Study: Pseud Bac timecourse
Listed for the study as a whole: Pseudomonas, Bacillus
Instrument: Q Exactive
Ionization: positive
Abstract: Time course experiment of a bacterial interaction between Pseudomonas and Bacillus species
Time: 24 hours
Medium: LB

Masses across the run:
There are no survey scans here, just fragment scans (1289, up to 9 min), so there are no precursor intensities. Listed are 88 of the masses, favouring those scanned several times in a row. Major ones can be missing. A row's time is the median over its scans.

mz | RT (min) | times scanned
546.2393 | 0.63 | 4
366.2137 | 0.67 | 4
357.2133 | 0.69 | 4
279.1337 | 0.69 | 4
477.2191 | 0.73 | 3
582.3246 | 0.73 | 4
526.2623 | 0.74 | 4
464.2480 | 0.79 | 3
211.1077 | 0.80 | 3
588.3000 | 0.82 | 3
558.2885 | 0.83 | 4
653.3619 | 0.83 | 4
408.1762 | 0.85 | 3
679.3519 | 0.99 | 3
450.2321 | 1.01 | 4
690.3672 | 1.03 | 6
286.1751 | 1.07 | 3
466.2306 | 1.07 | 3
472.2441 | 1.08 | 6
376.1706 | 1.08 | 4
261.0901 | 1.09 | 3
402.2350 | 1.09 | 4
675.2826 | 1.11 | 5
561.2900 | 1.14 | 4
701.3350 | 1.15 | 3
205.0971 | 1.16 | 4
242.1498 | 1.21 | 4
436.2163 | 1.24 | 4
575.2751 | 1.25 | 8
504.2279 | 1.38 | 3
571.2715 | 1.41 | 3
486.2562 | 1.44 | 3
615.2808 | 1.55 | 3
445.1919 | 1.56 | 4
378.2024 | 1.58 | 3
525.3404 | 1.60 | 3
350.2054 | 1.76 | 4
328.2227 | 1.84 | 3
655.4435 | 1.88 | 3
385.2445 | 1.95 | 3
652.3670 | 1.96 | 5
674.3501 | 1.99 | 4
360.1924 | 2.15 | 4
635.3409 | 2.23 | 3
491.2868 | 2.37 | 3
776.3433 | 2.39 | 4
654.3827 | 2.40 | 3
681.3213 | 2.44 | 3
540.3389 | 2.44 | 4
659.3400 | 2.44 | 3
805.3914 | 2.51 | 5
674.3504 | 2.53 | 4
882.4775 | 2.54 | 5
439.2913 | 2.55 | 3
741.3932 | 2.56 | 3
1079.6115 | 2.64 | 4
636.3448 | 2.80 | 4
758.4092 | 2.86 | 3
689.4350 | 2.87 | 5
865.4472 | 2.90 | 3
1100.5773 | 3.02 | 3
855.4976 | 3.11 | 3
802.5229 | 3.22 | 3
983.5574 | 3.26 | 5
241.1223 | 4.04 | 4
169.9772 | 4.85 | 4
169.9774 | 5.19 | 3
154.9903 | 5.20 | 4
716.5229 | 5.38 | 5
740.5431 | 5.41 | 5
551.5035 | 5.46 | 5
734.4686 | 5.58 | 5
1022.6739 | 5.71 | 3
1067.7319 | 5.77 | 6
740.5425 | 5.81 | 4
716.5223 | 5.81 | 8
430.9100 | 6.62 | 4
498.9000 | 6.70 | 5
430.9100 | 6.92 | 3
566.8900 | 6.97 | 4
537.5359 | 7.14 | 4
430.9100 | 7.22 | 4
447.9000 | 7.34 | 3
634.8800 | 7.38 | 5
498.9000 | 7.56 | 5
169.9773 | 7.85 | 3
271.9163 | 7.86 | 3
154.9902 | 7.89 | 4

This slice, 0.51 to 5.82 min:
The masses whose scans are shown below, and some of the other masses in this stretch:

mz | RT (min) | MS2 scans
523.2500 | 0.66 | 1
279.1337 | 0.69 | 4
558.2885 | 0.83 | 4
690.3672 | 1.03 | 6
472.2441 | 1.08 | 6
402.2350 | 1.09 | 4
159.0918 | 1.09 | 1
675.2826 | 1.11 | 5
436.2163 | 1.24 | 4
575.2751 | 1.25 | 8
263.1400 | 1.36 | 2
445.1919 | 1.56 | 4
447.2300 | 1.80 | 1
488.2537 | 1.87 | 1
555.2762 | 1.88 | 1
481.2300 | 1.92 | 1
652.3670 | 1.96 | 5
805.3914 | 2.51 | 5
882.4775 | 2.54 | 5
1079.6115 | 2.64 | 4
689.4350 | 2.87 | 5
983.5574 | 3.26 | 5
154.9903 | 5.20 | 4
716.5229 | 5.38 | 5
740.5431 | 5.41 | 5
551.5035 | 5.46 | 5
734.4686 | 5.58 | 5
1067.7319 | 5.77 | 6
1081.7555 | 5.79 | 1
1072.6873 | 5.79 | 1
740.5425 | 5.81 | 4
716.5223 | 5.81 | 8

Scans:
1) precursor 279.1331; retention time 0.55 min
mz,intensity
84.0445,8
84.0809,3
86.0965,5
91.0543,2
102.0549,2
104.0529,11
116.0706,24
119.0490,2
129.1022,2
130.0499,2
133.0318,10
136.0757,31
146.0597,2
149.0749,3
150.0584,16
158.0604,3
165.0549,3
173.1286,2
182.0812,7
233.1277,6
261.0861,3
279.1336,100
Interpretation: Fragment formulas: 182.0812 C9H12NO3+, 136.0757 C8H10NO+, 116.0706 C5H10NO2+, 84.0445 C4H6NO+. C14H19N2O4+; most likely C14H18N2O4 as [M+H]+. No structure assigned. (p = 0.91)

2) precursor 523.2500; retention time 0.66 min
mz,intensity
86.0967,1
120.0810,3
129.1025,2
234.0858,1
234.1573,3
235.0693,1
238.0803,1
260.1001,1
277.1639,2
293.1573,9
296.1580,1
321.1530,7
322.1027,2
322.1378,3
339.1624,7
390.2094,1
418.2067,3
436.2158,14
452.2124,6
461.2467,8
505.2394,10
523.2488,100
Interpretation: Fragment formulas: 505.2394 C21H34N6NaO7+, 461.2467 C20H34N6NaO5+, 436.2158 C18H31N5NaO6+, 322.1378 C13H21N3NaO5+. C21H36N6NaO8+; most likely C21H36N6O8 as [M+Na]+. No structure assigned. (p = 0.98)

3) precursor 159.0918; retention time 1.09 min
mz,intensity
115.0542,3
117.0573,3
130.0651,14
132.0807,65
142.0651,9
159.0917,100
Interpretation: Assigned product ions: 132.0807 C9H10N+, 130.0651 C9H8N+. C10H11N2+; most likely C10H10N2 as [M+H]+. No structure assigned. (p = 0.81).
Structure candidates for C10H10N2 [M+H]+, most likely first:
1,2,3,4-tetrahydropyrrolo[2,3-b]indole, c1ccc2c3c([nH]c2c1)NCC3: 0.15
something else: 0.85

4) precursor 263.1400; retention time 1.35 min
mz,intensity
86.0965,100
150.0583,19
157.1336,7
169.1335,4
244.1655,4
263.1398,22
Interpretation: Formula only (level 4): C14H18N2O3, [M+H]+.

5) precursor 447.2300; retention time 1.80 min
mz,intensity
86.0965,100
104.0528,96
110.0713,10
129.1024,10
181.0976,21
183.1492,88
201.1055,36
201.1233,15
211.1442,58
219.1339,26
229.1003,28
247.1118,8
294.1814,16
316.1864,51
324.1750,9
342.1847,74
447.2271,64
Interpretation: Assigned product ions: 104.0528 C4H10NS+, 86.0965 C5H12N+. C19H35N4O6S+; most likely C19H34N4O6S as [M+H]+. No structure assigned. (p = 0.99)

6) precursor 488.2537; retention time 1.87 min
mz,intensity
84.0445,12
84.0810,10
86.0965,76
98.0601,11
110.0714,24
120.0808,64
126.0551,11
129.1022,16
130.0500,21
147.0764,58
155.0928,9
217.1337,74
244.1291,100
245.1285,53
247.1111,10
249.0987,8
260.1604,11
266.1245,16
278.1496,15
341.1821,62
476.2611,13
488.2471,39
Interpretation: Ion formula C21H38N5O6S+; adduct and structure open. This ion alone may not settle the call. (p = 0.92)

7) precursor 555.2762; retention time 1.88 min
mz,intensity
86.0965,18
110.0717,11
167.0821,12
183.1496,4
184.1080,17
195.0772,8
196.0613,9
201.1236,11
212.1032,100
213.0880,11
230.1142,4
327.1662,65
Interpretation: Assigned ions: 212.1032 C9H14N3O3+, 184.1080 C8H14N3O2+, 86.0965 C5H12N+. C24H39N6O9+; most likely C24H38N6O9 as [M+H]+. No structure assigned. (p = 0.97).
Structure candidates for C24H38N6O9 [M+H]+, most likely first:
CCC(C)C(NC(=O)C(N)CC(=O)O)C(=O)N1CCCC1C(=O)NC(CC(N)=O)C(=O)N1CCCC1C(=O)O (in silico): 0.07
CC(C)CC(NC(=O)C(N)CC(=O)O)C(=O)N1CCCC1C(=O)NC(CC(N)=O)C(=O)N1CCCC1C(=O)O (in silico): 0.03
something else: 0.90

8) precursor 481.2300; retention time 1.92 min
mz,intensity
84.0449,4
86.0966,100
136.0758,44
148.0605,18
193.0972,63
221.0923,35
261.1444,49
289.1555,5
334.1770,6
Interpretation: C22H33N4O8+; most likely C22H32N4O8 as [M+H]+. No structure assigned. (p = 1.00).
Structure candidates for C22H32N4O8 [M+H]+, most likely first:
CC(C)CC(NC(=O)C(Cc1ccc(O)cc1)NC(=O)CN)C(=O)NC(CCC(=O)O)C(=O)O (in silico): 0.19
CCC(C)C(NC(=O)C(Cc1ccc(O)cc1)NC(=O)CN)C(=O)NC(CCC(=O)O)C(=O)O (in silico): 0.03
something else: 0.78

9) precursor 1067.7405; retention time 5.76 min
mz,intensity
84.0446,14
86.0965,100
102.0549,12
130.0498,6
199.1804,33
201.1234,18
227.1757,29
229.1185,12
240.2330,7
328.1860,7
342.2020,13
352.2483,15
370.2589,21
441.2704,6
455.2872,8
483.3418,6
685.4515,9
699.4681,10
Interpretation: Fragments with one fitting formula: 130.0498 C5H8NO3+, 102.0549 C4H8NO2+, 86.0965 C5H12N+, 84.0446 C4H6NO+. No confident formula. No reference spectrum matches.

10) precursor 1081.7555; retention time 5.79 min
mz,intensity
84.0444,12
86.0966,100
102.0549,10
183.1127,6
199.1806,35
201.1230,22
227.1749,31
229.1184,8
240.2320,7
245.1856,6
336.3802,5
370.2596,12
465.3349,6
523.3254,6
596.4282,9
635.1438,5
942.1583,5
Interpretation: Fragments with one fitting formula: 102.0549 C4H8NO2+, 86.0966 C5H12N+, 84.0444 C4H6NO+. No confident formula. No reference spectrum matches.

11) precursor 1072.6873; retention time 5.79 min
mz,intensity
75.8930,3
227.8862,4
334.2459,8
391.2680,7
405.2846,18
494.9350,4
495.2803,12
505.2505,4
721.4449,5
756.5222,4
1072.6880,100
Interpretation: C54H95N7NaO13+; most likely C54H95N7O13 as [M+Na]+. No structure assigned. (p = 0.80)

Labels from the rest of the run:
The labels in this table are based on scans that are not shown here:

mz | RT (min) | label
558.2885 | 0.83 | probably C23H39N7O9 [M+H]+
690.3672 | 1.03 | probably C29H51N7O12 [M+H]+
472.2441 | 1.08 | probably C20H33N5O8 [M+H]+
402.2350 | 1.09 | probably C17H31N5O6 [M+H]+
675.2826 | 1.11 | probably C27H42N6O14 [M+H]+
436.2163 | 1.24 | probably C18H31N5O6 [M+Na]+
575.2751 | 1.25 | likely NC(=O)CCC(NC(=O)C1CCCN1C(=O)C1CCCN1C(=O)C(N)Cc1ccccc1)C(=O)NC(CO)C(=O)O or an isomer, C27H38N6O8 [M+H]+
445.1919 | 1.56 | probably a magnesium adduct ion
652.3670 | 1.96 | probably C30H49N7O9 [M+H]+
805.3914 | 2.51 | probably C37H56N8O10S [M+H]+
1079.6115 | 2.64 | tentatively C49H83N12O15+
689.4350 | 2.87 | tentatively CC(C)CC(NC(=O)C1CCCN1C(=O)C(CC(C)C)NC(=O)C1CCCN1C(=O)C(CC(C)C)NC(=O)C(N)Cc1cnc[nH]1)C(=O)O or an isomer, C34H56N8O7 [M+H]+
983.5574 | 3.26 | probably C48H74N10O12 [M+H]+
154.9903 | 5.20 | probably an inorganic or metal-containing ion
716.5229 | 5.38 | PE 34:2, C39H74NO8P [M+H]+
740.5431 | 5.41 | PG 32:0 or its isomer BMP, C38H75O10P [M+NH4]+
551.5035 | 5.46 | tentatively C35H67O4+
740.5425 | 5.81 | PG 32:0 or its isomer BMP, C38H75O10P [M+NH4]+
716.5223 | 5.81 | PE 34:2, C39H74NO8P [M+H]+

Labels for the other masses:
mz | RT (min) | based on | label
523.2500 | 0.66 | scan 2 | probably C21H36N6O8 [M+Na]+
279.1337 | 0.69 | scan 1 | probably C14H18N2O4 [M+H]+
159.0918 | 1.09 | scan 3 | probably C10H10N2 [M+H]+
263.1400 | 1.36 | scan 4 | probably C14H18N2O3 [M+H]+
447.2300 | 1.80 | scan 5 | probably C19H34N4O6S [M+H]+
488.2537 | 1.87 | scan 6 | probably C21H38N5O6S+
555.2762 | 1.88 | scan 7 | probably C24H38N6O9 [M+H]+
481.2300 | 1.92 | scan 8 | probably C22H32N4O8 [M+H]+
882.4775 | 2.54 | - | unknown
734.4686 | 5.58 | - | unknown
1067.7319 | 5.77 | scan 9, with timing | probably [M+NH4]+ of the molecule that gives 1072.6873 (C54H95N7O13)
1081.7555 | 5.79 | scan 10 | unknown
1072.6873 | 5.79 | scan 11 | probably C54H95N7O13 [M+Na]+

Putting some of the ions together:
- At 5.79 min, 2 masses probably come from one molecule, C54H95N7O13: 1072.6873 [M+Na]+ and 1067.7319 [M+NH4]+.